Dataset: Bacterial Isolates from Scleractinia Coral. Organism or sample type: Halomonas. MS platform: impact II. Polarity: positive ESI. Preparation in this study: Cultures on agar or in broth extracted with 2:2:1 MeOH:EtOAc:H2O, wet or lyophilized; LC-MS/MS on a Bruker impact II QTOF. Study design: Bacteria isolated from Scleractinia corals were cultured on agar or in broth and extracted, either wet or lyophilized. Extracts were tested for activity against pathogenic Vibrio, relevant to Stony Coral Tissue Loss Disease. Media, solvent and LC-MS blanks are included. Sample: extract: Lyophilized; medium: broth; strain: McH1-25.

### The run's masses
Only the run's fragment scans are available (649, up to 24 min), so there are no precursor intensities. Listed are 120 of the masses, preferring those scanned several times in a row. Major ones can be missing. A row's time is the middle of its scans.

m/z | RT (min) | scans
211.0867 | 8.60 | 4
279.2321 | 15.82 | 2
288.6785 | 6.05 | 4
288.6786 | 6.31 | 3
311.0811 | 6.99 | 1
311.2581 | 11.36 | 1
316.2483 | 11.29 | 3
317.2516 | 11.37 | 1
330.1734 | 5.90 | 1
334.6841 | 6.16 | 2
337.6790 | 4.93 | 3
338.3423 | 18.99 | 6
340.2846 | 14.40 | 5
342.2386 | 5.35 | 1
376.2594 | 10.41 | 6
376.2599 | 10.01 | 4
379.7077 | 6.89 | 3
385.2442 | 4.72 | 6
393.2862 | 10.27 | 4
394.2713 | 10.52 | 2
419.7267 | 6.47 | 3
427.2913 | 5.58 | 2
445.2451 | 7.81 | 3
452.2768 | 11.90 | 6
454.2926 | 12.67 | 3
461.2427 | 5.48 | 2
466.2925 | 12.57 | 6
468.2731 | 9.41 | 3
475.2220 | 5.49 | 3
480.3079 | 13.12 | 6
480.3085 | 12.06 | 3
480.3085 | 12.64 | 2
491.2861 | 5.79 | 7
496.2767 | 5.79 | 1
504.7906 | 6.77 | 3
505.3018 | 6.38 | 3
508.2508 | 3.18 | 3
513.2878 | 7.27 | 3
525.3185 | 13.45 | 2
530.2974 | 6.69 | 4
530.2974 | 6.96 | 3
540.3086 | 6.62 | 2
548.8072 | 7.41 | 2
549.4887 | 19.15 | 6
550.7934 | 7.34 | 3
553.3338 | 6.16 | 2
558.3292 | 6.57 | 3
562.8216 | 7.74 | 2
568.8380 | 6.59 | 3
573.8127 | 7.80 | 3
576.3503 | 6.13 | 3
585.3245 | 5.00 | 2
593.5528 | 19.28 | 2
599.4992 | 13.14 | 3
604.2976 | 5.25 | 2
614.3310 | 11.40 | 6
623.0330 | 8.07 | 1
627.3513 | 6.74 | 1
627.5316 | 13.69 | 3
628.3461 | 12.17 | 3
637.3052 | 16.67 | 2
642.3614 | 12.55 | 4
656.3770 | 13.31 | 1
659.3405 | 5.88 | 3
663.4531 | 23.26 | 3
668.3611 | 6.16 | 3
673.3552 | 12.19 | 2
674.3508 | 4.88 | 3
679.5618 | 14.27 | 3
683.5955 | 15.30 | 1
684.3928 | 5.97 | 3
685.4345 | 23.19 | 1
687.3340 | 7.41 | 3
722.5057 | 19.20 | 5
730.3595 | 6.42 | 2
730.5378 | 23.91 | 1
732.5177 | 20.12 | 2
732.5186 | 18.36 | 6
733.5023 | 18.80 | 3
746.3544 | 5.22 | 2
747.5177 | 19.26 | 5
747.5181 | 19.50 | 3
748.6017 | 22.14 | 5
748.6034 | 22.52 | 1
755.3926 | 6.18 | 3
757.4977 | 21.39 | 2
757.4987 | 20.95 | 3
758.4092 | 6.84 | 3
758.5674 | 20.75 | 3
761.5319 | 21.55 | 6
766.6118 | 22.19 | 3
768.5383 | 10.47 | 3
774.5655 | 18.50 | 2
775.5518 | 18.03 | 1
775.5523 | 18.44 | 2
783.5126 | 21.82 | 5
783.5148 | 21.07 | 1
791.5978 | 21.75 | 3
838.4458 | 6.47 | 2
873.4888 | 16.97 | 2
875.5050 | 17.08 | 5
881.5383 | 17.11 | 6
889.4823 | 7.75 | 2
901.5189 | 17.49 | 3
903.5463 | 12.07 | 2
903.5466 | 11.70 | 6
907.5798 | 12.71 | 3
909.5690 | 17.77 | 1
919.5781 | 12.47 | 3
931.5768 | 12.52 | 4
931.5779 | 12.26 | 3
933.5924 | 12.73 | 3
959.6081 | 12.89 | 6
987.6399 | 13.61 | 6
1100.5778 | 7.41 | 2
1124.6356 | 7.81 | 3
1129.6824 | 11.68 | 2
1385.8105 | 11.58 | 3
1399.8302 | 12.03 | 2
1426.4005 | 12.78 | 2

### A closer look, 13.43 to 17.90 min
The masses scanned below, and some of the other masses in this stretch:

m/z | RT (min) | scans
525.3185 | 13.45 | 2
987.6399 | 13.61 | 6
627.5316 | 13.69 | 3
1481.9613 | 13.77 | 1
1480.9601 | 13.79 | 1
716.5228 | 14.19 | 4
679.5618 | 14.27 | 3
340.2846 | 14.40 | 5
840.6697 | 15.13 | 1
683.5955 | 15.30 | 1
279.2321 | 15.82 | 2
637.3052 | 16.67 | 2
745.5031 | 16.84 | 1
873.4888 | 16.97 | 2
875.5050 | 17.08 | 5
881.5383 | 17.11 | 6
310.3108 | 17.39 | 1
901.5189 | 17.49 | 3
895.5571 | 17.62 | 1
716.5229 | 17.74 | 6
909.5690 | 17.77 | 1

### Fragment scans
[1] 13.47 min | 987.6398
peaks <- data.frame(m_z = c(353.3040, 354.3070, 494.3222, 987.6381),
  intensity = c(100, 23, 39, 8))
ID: Best ion formula, uncertain: C48H97N2O14P2+. Class: Glycerophospholipids.
Annotated peaks: 353.3040 C22H41O3+; 494.3222 C24H49NO7P+; 987.6381 C48H97N2O14P2+ (precursor)

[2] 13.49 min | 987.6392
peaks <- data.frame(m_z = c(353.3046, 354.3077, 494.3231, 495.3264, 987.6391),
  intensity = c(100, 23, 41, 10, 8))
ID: Best ion formula, uncertain: C48H97N2O14P2+. Class: Glycerophospholipids.
Annotated peaks: 353.3046 C22H41O3+; 494.3231 C24H49NO7P+; 987.6391 C48H97N2O14P2+ (precursor)

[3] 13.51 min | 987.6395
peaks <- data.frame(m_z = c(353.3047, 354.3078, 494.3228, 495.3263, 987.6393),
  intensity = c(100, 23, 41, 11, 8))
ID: Best ion formula, uncertain: C48H97N2O14P2+. Class: Glycerophospholipids.
Annotated peaks: 353.3047 C22H41O3+; 494.3228 C24H49NO7P+; 987.6393 C48H97N2O14P2+ (precursor)

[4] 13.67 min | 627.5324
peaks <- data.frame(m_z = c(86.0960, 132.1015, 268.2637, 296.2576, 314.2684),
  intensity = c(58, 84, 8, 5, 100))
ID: The ion is C36H71N2O6+.
Annotated peaks: 86.0960 C5H12N+; 132.1015 C6H14NO2+; 268.2637 C17H34NO+; 296.2576 C18H34NO2+; 314.2684 C18H36NO3+

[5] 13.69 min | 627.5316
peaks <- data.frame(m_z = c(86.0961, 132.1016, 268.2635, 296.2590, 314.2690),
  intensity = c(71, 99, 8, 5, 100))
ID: The ion is C36H71N2O6+. Class: Carboxylic acids and derivatives.
Annotated peaks: 86.0961 C5H12N+; 132.1016 C6H14NO2+; 268.2635 C17H34NO+; 314.2690 C18H36NO3+

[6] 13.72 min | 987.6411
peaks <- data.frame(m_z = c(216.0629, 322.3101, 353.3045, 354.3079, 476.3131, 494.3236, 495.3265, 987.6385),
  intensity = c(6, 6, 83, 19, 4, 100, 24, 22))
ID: Best ion formula, uncertain: C48H97N2O14P2+. Class: Glycerophospholipids.
Annotated peaks: 216.0629 C5H15NO6P+; 322.3101 C21H40NO+; 353.3045 C22H41O3+; 987.6385 C48H97N2O14P2+ (precursor)

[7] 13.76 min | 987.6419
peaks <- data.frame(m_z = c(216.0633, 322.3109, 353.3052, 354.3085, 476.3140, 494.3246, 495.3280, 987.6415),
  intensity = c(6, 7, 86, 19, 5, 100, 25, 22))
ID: Best ion formula, uncertain: C48H97N2O14P2+.
Annotated peaks: 216.0633 C5H15NO6P+; 322.3109 C21H40NO+; 353.3052 C22H41O3+; 987.6415 C48H97N2O14P2+ (precursor)

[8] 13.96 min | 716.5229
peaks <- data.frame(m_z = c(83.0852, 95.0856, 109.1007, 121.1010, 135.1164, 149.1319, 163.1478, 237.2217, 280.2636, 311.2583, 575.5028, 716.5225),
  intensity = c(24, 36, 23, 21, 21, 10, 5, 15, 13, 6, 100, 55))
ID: PE 34:2, C39H74NO8P, [M+H]+; phosphatidylethanolamine by its class-specific fragments.
Annotated peaks: 83.0852 C6H11+; 95.0856 C7H11+; 109.1007 C8H13+; 121.1010 C9H13+; 135.1164 C10H15+; 149.1319 C11H17+; 163.1478 C12H19+; 237.2217 C16H29O+; 280.2636 C18H34NO+; 311.2583 C19H35O3+; 575.5028 C37H67O4+ (loss of C2H8NO4P); 716.5225 C39H75NO8P+ (precursor)

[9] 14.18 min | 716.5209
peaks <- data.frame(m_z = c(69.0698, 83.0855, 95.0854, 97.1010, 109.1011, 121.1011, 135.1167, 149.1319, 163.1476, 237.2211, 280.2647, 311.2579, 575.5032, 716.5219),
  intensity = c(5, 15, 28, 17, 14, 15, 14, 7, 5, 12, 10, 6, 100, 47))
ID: phosphatidylethanolamine; PE 34:2; C39H74NO8P; [M+H]+. Sum composition; the individual chains are not resolved.
Annotated peaks: 69.0698 C5H9+; 83.0855 C6H11+; 95.0854 C7H11+; 97.1010 C7H13+; 109.1011 C8H13+; 121.1011 C9H13+; 135.1167 C10H15+; 149.1319 C11H17+; 163.1476 C12H19+; 237.2211 C16H29O+; 311.2579 C19H35O3+; 575.5032 C37H67O4+ (loss of C2H8NO4P); 716.5219 C39H75NO8P+ (precursor)

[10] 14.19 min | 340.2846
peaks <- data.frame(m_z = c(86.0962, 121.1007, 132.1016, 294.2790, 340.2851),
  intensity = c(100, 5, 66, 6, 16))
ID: The ion is C20H38NO3+. Possibly formed in the source.
Annotated peaks: 86.0962 C5H12N+; 121.1007 C9H13+; 132.1016 C6H14NO2+; 294.2790 C19H36NO+ (loss of CH2O2); 340.2851 C20H38NO3+ (precursor)

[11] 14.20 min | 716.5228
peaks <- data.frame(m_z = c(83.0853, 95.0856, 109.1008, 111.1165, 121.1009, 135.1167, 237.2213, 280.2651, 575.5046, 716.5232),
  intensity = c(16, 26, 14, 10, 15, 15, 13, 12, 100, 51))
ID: Level 3: PE 34:2 | C39H74NO8P | [M+H]+. Only the total of carbons and double bonds is known.
Annotated peaks: 83.0853 C6H11+; 95.0856 C7H11+; 109.1008 C8H13+; 111.1165 C8H15+; 121.1009 C9H13+; 135.1167 C10H15+; 237.2213 C16H29O+; 716.5232 C39H75NO8P+ (precursor)

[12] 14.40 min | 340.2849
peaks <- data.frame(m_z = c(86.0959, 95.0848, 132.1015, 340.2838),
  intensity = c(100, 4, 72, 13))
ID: C20H38NO3+; most likely C20H37NO3 as [M+H]+. No structure assigned. Class: Carboxylic acids and derivatives.
Annotated peaks: 86.0959 C5H12N+; 95.0848 C7H11+; 132.1015 C6H14NO2+; 340.2838 C20H38NO3+ (precursor)

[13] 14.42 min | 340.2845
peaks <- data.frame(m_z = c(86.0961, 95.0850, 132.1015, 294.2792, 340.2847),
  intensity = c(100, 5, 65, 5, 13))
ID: C20H38NO3+; most likely C20H37NO3 as [M+H]+. No structure assigned. Class: Carboxylic acids and derivatives.
Annotated peaks: 86.0961 C5H12N+; 95.0850 C7H11+; 132.1015 C6H14NO2+; 294.2792 C19H36NO+ (loss of CH2O2); 340.2847 C20H38NO3+ (precursor)

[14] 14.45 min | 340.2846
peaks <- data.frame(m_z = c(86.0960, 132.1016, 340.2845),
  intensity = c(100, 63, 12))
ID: C20H38NO3+; most likely C20H37NO3 as [M+H]+. No structure assigned. Class: Carboxylic acids and derivatives.
Annotated peaks: 86.0960 C5H12N+; 132.1016 C6H14NO2+; 340.2845 C20H38NO3+ (precursor)

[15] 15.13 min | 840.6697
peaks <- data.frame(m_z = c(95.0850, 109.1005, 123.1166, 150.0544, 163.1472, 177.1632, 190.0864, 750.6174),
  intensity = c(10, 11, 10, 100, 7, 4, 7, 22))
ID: By mass alone: 163.1472 C12H19+, 123.1166 C9H15+, 109.1005 C8H13+, 95.0850 C7H11+. No confident formula. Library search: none.

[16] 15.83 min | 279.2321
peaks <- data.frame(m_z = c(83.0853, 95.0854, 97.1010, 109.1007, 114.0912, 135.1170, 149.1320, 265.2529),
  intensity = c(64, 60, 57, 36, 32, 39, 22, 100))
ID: Best ion formula, uncertain: C18H31O2+.
Annotated peaks: 83.0853 C6H11+ (loss of C12H20O2); 95.0854 C7H11+ (loss of C11H20O2); 97.1010 C7H13+ (loss of C11H18O2); 109.1007 C8H13+ (loss of C10H18O2); 135.1170 C10H15+ (loss of C8H16O2); 149.1320 C11H17+ (loss of C7H14O2)

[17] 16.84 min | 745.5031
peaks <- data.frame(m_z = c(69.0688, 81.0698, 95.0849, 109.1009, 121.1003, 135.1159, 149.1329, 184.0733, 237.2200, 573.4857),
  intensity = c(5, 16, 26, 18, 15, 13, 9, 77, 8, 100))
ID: By mass alone: 121.1003 C9H13+, 109.1009 C8H13+, 95.0849 C7H11+, 81.0698 C6H9+. No confident formula. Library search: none.

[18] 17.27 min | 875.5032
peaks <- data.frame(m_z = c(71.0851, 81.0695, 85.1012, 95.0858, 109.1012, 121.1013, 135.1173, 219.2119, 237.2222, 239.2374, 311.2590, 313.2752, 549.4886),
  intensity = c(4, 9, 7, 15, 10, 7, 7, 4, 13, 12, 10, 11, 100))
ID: Tentatively CCCCCCC=CCCCCCCCC(=O)OC(COC(=O)CCCCCCCCCCCCCCC)COP(=O)(O)OCC(O)COP(=O)(O)OCC(O)CO or a related isomer (C41H80O15P2, [M+H]+).
Annotated peaks: 71.0851 C5H11+; 81.0695 C6H9+; 85.1012 C6H13+; 95.0858 C7H11+; 109.1012 C8H13+; 121.1013 C9H13+; 135.1173 C10H15+; 239.2374 C16H31O+; 549.4886 C35H65O4+

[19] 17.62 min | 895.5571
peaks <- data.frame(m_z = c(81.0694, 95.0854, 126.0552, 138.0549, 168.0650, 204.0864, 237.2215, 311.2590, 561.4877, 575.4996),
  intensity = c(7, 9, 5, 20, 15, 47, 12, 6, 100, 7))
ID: By mass alone: 168.0650 C8H10NO3+, 138.0549 C7H8NO2+, 126.0552 C6H8NO2+, 95.0854 C7H11+, 81.0694 C6H9+. No confident formula. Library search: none.

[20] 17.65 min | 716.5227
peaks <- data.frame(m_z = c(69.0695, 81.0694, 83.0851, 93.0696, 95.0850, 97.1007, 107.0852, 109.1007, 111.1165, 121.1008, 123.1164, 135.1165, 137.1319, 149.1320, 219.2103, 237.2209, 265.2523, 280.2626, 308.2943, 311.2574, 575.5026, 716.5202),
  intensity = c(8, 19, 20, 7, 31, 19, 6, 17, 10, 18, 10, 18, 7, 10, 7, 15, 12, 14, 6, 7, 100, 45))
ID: phosphatidylethanolamine; PE 34:2; C39H74NO8P; [M+H]+. Sum composition; the individual chains are not resolved.
Annotated peaks: 69.0695 C5H9+; 81.0694 C6H9+; 83.0851 C6H11+; 93.0696 C7H9+; 95.0850 C7H11+; 97.1007 C7H13+; 107.0852 C8H11+; 109.1007 C8H13+; 111.1165 C8H15+; 121.1008 C9H13+; 123.1164 C9H15+; 135.1165 C10H15+; 137.1319 C10H17+; 149.1320 C11H17+; 219.2103 C16H27+; 237.2209 C16H29O+; 265.2523 C18H33O+; 280.2626 C18H34NO+; 308.2943 C20H38NO+; 311.2574 C19H35O3+; 575.5026 C37H67O4+ (loss of C2H8NO4P); 716.5202 C39H75NO8P+ (precursor)

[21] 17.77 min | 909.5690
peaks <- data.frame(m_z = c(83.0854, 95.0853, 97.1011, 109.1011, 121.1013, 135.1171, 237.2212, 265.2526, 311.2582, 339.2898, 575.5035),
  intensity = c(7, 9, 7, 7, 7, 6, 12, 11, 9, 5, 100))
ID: By mass alone: 135.1171 C10H15+, 121.1013 C9H13+, 109.1011 C8H13+, 97.1011 C7H13+, 95.0853 C7H11+, 83.0854 C6H11+. No confident formula. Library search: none.

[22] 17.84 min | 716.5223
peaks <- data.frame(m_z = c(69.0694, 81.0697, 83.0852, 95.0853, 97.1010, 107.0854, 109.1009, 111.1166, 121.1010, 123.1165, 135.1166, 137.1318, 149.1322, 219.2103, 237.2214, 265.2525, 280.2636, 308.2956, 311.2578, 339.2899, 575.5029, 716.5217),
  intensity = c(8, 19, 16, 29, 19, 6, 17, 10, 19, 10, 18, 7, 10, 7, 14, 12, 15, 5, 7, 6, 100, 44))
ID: PE 34:2, C39H74NO8P, [M+H]+; phosphatidylethanolamine by its class-specific fragments.
Annotated peaks: 69.0694 C5H9+; 81.0697 C6H9+; 83.0852 C6H11+; 95.0853 C7H11+; 97.1010 C7H13+; 107.0854 C8H11+; 109.1009 C8H13+; 111.1166 C8H15+; 121.1010 C9H13+; 123.1165 C9H15+; 135.1166 C10H15+; 137.1318 C10H17+; 149.1322 C11H17+; 219.2103 C16H27+; 237.2214 C16H29O+; 265.2525 C18H33O+; 280.2636 C18H34NO+; 311.2578 C19H35O3+; 339.2899 C21H39O3+; 575.5029 C37H67O4+ (loss of C2H8NO4P); 716.5217 C39H75NO8P+ (precursor)

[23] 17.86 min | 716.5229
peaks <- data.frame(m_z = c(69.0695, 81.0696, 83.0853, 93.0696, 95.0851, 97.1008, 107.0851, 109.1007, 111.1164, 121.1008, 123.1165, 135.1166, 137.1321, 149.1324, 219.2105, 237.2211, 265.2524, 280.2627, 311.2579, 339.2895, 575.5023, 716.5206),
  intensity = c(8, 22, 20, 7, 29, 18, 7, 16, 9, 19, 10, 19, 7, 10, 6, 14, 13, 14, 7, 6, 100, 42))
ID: Level 3: PE 34:2 | C39H74NO8P | [M+H]+. Sum composition; the individual chains are not resolved.
Annotated peaks: 69.0695 C5H9+; 81.0696 C6H9+; 83.0853 C6H11+; 93.0696 C7H9+; 95.0851 C7H11+; 97.1008 C7H13+; 107.0851 C8H11+; 109.1007 C8H13+; 111.1164 C8H15+; 121.1008 C9H13+; 123.1165 C9H15+; 135.1166 C10H15+; 137.1321 C10H17+; 149.1324 C11H17+; 219.2105 C16H27+; 237.2211 C16H29O+; 265.2524 C18H33O+; 280.2627 C18H34NO+; 311.2579 C19H35O3+; 339.2895 C21H39O3+; 575.5023 C37H67O4+ (loss of C2H8NO4P); 716.5206 C39H75NO8P+ (precursor)

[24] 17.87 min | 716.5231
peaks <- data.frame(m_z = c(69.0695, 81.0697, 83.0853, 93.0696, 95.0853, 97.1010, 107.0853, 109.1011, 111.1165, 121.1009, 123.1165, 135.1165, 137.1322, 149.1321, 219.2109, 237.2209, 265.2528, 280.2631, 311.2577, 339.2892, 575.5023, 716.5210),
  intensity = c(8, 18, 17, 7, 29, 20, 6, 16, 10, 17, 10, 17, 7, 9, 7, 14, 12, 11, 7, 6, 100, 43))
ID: phosphatidylethanolamine; PE 34:2; C39H74NO8P; [M+H]+.
Annotated peaks: 69.0695 C5H9+; 81.0697 C6H9+; 83.0853 C6H11+; 93.0696 C7H9+; 95.0853 C7H11+; 97.1010 C7H13+; 107.0853 C8H11+; 109.1011 C8H13+; 111.1165 C8H15+; 121.1009 C9H13+; 123.1165 C9H15+; 135.1165 C10H15+; 137.1322 C10H17+; 149.1321 C11H17+; 219.2109 C16H27+; 237.2209 C16H29O+; 265.2528 C18H33O+; 280.2631 C18H34NO+; 311.2577 C19H35O3+; 339.2892 C21H39O3+; 575.5023 C37H67O4+ (loss of C2H8NO4P); 716.5210 C39H75NO8P+ (precursor)

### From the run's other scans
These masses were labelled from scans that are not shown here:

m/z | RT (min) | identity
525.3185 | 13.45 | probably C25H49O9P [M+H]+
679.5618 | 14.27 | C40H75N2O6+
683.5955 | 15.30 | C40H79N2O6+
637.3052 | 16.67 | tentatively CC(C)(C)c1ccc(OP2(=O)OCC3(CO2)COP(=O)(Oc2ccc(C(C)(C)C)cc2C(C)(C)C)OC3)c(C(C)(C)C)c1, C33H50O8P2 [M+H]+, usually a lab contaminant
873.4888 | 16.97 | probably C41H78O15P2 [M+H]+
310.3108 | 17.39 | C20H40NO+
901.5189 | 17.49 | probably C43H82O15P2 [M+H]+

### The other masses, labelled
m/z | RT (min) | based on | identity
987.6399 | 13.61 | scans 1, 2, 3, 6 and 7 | tentatively C48H97N2O14P2+
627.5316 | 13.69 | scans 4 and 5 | C36H71N2O6+
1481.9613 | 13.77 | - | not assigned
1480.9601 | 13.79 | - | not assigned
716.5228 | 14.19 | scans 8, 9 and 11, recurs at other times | PE 34:2, C39H74NO8P [M+H]+ (perhaps background, or a peak's tail)
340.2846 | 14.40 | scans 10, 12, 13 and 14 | probably C20H37NO3 [M+H]+
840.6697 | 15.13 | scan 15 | not assigned
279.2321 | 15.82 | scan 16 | tentatively C18H31O2+
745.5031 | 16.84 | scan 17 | not assigned
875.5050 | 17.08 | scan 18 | tentatively CCCCCCC=CCCCCCCCC(=O)OC(COC(=O)CCCCCCCCCCCCCCC)COP(=O)(O)OCC(O)COP(=O)(O)OCC(O)CO or an isomer, C41H80O15P2 [M+H]+
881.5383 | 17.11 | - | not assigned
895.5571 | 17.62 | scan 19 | not assigned
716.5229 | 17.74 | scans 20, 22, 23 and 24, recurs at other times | PE 34:2, C39H74NO8P [M+H]+ (perhaps background, or a peak's tail)
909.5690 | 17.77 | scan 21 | not assigned